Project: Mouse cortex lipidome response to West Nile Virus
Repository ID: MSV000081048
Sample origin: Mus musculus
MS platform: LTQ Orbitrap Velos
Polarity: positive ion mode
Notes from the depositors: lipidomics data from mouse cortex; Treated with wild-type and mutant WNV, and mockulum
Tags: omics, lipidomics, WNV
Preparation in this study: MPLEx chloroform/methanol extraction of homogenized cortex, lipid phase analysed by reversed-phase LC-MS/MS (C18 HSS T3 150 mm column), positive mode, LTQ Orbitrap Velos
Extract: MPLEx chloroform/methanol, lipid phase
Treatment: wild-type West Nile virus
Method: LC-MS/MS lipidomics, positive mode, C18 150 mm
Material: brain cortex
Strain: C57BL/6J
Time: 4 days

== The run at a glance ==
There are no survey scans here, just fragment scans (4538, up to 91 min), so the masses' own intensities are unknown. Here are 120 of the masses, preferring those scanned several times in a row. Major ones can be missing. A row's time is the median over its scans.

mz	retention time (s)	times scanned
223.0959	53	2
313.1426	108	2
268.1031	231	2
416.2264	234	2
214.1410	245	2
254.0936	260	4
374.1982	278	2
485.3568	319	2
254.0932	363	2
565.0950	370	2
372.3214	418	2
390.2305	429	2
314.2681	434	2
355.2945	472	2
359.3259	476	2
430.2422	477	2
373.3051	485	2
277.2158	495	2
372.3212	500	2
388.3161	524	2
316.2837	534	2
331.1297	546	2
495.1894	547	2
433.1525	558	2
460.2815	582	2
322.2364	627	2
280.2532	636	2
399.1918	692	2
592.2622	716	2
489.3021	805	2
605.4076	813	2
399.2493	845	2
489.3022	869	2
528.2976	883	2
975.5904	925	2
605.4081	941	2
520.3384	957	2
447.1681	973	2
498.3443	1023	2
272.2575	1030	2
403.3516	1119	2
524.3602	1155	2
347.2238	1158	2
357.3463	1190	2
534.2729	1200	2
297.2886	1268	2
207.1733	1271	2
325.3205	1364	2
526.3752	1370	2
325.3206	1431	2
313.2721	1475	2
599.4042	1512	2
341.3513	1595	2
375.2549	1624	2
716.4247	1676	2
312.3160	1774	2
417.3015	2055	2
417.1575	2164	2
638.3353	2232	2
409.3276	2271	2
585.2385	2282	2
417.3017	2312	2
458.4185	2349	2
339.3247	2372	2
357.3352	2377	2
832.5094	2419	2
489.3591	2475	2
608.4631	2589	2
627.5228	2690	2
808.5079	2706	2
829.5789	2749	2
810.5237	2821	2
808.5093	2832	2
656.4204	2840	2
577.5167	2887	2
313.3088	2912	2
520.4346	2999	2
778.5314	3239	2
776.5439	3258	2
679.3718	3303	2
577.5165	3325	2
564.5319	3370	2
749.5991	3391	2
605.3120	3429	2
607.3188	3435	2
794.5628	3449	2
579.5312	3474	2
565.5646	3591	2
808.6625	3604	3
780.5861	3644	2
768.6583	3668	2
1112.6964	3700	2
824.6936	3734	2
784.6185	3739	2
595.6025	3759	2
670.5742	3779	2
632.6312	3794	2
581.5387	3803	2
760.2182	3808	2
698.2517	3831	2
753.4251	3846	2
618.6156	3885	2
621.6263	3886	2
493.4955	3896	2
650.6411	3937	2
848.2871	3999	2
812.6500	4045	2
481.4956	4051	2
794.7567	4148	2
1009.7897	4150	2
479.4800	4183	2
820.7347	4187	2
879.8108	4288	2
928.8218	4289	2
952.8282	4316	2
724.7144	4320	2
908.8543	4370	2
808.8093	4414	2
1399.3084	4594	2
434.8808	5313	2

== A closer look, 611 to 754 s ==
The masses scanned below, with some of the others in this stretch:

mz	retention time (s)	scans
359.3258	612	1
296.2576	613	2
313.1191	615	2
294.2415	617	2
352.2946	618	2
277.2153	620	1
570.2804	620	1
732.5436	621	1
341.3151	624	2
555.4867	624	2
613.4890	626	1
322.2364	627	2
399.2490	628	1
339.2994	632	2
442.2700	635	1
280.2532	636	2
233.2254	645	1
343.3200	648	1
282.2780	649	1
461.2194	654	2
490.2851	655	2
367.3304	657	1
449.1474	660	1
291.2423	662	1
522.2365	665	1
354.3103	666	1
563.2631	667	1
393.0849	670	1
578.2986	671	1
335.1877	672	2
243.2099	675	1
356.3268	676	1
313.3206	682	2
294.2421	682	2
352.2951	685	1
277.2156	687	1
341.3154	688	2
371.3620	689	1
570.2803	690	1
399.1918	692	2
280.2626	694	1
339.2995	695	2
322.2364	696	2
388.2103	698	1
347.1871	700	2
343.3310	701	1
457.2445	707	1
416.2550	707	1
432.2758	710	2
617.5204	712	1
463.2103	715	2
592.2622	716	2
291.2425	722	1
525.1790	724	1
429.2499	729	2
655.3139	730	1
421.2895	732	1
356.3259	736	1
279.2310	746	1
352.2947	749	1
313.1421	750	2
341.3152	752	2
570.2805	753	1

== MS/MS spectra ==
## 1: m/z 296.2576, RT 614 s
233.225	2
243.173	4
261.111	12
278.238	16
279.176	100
Composition C18H34NO2+; not identified further. A better scan would help confirm this. Much of the strong signal is not assigned to this ion.

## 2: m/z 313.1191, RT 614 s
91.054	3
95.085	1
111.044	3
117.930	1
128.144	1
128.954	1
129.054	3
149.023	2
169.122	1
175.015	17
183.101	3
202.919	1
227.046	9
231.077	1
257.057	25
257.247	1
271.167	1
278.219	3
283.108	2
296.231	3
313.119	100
Mass differences fit C4H8 to 257.057. Tentative formulas, best first: C15H22O5P+ 0.53; C16H22ClO4+ 0.09. Top candidate: [M+H]+ of C15H21O5P. Assuming C15H22O5P+: fragment formulas: 283.108 C14H20O4P+, 257.057 C11H14O5P+, 231.077 C10H16O4P+, 227.046 C10H12O4P+, 175.015 C6H8O4P+, 169.122 C10H17O2+, 111.044 C6H7O2+, 95.085 C7H11+, 91.054 C7H7+. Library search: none.

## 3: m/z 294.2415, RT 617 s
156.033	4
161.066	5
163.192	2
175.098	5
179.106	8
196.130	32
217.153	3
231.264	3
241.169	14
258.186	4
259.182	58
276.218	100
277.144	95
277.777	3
Composition C18H32NO2+; not identified further. A better scan would help confirm this. Much of the strong signal is not assigned to this ion.

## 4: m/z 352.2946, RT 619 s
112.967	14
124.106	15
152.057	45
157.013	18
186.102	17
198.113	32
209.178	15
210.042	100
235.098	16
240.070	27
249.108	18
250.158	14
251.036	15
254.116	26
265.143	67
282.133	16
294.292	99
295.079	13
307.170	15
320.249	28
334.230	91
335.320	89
Formula: undetermined. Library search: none.

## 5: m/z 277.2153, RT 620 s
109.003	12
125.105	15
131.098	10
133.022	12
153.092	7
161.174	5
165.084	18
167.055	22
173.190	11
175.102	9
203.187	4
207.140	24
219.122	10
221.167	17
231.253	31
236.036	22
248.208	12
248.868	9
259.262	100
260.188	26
Ion formula probably C18H29O2+. Another ion of the same compound would help confirm this. Much of the strong signal is not assigned to this ion.

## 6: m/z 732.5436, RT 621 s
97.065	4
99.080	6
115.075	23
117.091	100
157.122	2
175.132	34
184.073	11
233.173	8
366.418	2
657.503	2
[M+NH4]+ of C36H74O13, probably PPG (12), CC(O)COC(C)COC(C)COC(C)COC(C)COC(C)COC(C)COC(C)COC(C)COC(C)COC(C)COC(C)CO.
Peak assignments:
- m/z 97.065 C6H9O+
- m/z 99.080 C6H11O+
- m/z 115.075 C6H11O2+
- m/z 117.091 C6H13O2+
- m/z 175.132 C9H19O3+
Possible structures for C36H74O13 [M+NH4]+ (probability):
- PPG (12), CC(O)COC(C)COC(C)COC(C)COC(C)COC(C)COC(C)COC(C)COC(C)COC(C)COC(C)COC(C)CO 88%
- not listed 12%

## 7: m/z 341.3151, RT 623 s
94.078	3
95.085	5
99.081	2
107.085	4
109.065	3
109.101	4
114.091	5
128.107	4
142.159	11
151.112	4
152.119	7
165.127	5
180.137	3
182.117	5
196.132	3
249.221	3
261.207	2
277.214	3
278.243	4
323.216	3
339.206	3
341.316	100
Fragments with one fitting formula: 142.159 C9H20N+, 114.091 C6H12NO+, 109.101 C8H13+, 109.065 C7H9O+, 107.085 C8H11+, 95.085 C7H11+. Tentative formulas, best first: C20H41N2O2+ 0.35. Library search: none.

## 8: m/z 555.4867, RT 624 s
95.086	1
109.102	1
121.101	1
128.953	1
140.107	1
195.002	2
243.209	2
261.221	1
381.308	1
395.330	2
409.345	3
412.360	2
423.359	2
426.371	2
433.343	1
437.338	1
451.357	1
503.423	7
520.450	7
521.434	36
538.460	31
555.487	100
Ion formula probably C36H63N2O2+. A better scan would help confirm this.

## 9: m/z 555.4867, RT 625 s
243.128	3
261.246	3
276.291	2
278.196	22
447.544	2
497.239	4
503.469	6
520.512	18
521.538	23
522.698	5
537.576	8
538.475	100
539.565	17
Ion formula probably C36H63N2O2+. A better scan would help confirm this. Much of the strong signal is not assigned to this ion.

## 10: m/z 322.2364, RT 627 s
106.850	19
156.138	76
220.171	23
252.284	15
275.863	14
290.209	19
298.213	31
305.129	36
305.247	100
Composition C19H32NO3+; not identified further.

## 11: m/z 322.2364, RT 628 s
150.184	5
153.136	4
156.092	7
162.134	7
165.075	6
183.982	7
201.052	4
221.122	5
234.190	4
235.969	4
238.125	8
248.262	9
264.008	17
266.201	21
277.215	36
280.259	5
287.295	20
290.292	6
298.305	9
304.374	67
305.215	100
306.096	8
Composition C19H32NO3+; not identified further.

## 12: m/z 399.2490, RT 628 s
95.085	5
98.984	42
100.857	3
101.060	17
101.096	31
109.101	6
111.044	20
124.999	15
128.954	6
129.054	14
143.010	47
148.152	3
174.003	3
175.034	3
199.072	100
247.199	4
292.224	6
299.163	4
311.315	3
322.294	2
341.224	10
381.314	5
Likely Tri(butoxyethyl)phosphate, CCCCOCCOP(=O)(OCCOCCCC)OCCOCCCC or a close isomer (C18H39O7P, [M+H]+).
Peak assignments:
- m/z 95.085 C7H11+
- m/z 98.984 H4O4P+
- m/z 101.060 C5H9O2+
- m/z 101.096 C6H13O+
- m/z 109.101 C8H13+
- m/z 111.044 C6H7O2+
- m/z 124.999 C2H6O4P+
- m/z 129.054 C6H9O3+
- m/z 143.010 C2H8O5P+
- m/z 199.072 C6H16O5P+
Possible structures for C18H39O7P [M+H]+ (probability):
- Tri(butoxyethyl)phosphate, CCCCOCCOP(=O)(OCCOCCCC)OCCOCCCC 43%
- not listed 57%

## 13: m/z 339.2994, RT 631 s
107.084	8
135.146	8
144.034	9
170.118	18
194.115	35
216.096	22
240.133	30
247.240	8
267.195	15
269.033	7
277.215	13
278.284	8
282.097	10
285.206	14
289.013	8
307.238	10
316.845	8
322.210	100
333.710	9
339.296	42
Ion formula probably C20H39N2O2+. A better scan would help confirm this.

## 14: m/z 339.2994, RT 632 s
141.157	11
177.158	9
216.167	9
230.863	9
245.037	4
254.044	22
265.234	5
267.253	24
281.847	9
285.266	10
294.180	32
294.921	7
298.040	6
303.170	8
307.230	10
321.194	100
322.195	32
Ion formula probably C20H39N2O2+. A better scan would help confirm this. Much of the strong signal is not assigned to this ion.

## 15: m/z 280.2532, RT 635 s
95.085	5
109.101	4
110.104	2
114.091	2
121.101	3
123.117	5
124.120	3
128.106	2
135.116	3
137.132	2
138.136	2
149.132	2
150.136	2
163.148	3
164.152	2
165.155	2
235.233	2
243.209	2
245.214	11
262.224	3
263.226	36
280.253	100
Formula: undetermined. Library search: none.

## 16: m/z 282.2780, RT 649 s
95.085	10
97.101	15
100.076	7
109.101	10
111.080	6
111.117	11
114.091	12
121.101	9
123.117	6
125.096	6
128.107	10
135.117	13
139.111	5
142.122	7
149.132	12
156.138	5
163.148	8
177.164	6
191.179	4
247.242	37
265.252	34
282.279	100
A weak lead: FA 18:1 amide, C18H35NO, [M+H]+.
Peak assignments:
- m/z 95.085 C7H11+
- m/z 97.101 C7H13+
- m/z 100.076 C5H10NO+
- m/z 109.101 C8H13+
- m/z 111.080 C7H11O+
- m/z 111.117 C8H15+
- m/z 114.091 C6H12NO+
- m/z 121.101 C9H13+
- m/z 123.117 C9H15+
- m/z 125.096 C8H13O+
- m/z 128.107 C7H14NO+
- m/z 135.117 C10H15+
- m/z 139.111 C9H15O+
- m/z 142.122 C8H16NO+
- m/z 149.132 C11H17+
- m/z 156.138 C9H18NO+
- m/z 247.242 C18H31+ (loss of H2O + NH3)
- m/z 265.252 C18H33O+ (loss of NH3)
- m/z 282.279 C18H36NO+ (precursor)

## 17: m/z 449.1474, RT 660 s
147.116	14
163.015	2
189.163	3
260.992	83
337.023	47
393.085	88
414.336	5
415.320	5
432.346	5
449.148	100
Mass differences fit C4H8 to 393.085. Fragments with one fitting formula: 147.116 C11H15+. Tentative formulas, best first: C20H25N4O6S+ 0.41. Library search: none.

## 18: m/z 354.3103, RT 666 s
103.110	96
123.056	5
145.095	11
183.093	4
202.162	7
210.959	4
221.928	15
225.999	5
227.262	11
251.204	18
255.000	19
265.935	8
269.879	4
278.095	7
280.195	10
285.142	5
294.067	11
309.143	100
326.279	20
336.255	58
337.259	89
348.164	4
Ion formula probably C20H40N3O2+. A better scan would help confirm this. Much of the strong signal is not assigned to this ion.

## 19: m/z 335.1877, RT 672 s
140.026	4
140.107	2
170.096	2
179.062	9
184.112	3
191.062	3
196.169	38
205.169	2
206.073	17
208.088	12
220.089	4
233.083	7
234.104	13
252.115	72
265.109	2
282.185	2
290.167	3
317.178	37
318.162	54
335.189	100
C19H28ClN2O+; most likely C19H27ClN2O as [M+H]+. No structure assigned.
Peak assignments:
- m/z 140.026 C7H7ClN+
- m/z 179.062 C11H12Cl+
- m/z 184.112 C13H14N+
- m/z 191.062 C12H12Cl+
- m/z 196.169 C12H22NO+
- m/z 206.073 C12H13ClN+
- m/z 208.088 C12H15ClN+
- m/z 220.089 C13H15ClN+
- m/z 233.083 C13H14ClN2+
- m/z 234.104 C14H17ClN+
- m/z 252.115 C14H19ClNO+ (loss of C5H9N)
- m/z 317.178 C19H26ClN2+ (loss of H2O)
- m/z 318.162 C19H25ClNO+ (loss of NH3)
- m/z 335.189 C19H28ClN2O+ (precursor)

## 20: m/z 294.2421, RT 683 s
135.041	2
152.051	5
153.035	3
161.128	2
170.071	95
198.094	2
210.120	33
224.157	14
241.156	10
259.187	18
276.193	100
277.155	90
Ion formula probably C18H32NO2+. Much of the strong signal is not assigned to this ion.

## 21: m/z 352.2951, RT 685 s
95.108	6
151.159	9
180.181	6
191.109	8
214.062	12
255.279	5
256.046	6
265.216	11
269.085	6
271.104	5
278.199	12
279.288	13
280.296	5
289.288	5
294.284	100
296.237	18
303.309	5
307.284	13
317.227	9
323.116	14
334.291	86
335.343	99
Ion formula probably C20H38N3O2+. A better scan would help confirm this. Much of the strong signal is not assigned to this ion.

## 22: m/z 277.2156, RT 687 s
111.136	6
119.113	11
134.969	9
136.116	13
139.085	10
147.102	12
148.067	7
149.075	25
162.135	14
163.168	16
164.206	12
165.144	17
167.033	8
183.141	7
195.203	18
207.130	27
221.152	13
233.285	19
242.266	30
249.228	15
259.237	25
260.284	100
Ion formula probably C18H29O2+. A better scan would help confirm this. Much of the strong signal is not assigned to this ion.

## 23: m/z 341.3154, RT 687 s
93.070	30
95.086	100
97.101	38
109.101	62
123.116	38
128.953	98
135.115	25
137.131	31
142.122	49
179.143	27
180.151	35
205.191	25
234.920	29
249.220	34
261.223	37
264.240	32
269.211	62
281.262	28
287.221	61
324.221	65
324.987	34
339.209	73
Fragments with one fitting formula: 123.116 C9H15+, 109.101 C8H13+, 97.101 C7H13+, 95.086 C7H11+, 93.070 C7H9+. Formula: undetermined. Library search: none.

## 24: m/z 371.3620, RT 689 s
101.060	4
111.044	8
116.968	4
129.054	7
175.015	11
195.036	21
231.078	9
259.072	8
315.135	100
Fragments with one fitting formula: 129.054 C6H9O3+, 111.044 C6H7O2+. Formula: undetermined. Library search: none.

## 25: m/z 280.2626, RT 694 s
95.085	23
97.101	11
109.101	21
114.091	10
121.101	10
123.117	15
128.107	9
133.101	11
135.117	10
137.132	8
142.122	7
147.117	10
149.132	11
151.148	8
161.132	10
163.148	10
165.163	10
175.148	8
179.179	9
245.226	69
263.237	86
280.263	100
A weak lead: FA 18:2 amide, C18H33NO, [M+H]+.
Peak assignments:
- m/z 95.085 C7H11+
- m/z 97.101 C7H13+
- m/z 109.101 C8H13+
- m/z 114.091 C6H12NO+
- m/z 121.101 C9H13+
- m/z 123.117 C9H15+
- m/z 128.107 C7H14NO+
- m/z 133.101 C10H13+
- m/z 135.117 C10H15+
- m/z 137.132 C10H17+
- m/z 142.122 C8H16NO+
- m/z 147.117 C11H15+
- m/z 149.132 C11H17+
- m/z 151.148 C11H19+
- m/z 163.148 C12H19+
- m/z 165.163 C12H21+
- m/z 179.179 C13H23+
- m/z 245.226 C18H29+ (loss of H2O + NH3)
- m/z 263.237 C18H31O+ (loss of NH3)
- m/z 280.263 C18H34NO+ (precursor)

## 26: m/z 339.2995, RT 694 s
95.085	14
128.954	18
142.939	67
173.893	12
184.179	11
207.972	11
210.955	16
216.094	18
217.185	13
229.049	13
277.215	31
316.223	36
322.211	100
Composition C20H39N2O2+; not identified further. A better scan would help confirm this.

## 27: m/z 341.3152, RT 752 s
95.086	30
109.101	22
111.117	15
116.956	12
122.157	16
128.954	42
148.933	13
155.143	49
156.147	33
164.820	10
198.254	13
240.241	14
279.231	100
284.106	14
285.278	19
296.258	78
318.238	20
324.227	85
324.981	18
Ion formula probably C20H41N2O2+. A better scan would help confirm this.

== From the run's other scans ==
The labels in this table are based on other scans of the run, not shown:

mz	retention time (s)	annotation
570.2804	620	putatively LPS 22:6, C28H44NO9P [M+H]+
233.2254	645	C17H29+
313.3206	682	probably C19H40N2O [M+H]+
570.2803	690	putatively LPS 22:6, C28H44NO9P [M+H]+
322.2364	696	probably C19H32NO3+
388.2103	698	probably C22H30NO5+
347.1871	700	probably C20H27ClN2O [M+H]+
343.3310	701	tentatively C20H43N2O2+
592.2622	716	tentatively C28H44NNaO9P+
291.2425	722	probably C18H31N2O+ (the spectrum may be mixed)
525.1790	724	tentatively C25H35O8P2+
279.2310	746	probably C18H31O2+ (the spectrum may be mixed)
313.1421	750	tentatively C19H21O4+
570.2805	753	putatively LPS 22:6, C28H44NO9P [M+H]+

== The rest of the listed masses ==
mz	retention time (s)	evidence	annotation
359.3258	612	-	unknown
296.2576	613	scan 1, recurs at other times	probably C18H34NO2+ (the spectrum may be mixed) (perhaps background, or a peak's tail)
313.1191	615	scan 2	unknown
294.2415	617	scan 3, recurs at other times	probably C18H32NO2+ (the spectrum may be mixed) (perhaps background, or a peak's tail)
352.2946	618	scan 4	unknown
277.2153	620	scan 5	tentatively C18H29O2+ (the spectrum may be mixed)
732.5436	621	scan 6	likely PPG (12), C36H74O13 [M+NH4]+, usually a lab contaminant
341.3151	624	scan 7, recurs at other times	unknown (perhaps background, or a peak's tail)
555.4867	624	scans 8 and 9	tentatively C36H63N2O2+
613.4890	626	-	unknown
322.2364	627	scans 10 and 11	probably C19H32NO3+
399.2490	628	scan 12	likely Tri(butoxyethyl)phosphate or an isomer, C18H39O7P [M+H]+, usually a lab contaminant
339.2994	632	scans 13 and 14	tentatively C20H39N2O2+
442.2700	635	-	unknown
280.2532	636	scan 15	unknown
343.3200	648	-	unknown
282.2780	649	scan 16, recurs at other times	tentatively FA 18:1 amide, C18H35NO [M+H]+, usually a lab contaminant (perhaps background, or a peak's tail)
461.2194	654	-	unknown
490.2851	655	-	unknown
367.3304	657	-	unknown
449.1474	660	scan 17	unknown
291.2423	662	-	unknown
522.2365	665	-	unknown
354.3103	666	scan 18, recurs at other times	tentatively C20H40N3O2+ (the spectrum may be mixed) (perhaps background, or a peak's tail)
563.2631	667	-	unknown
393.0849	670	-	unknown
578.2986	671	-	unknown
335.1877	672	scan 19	probably C19H27ClN2O [M+H]+
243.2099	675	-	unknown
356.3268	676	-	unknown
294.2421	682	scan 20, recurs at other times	tentatively C18H32NO2+ (the spectrum may be mixed) (perhaps background, or a peak's tail)
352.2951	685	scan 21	tentatively C20H38N3O2+ (the spectrum may be mixed)
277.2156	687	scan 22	tentatively C18H29O2+ (the spectrum may be mixed)
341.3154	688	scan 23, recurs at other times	unknown (perhaps background, or a peak's tail)
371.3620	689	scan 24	unknown
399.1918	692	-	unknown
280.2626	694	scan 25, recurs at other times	tentatively FA 18:2 amide, C18H33NO [M+H]+ (perhaps background, or a peak's tail)
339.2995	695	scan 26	probably C20H39N2O2+
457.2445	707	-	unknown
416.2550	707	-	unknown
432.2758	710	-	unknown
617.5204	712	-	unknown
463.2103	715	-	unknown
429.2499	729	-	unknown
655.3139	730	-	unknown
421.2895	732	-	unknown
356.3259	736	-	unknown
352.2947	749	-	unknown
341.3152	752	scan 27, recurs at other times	tentatively C20H41N2O2+ (perhaps background, or a peak's tail)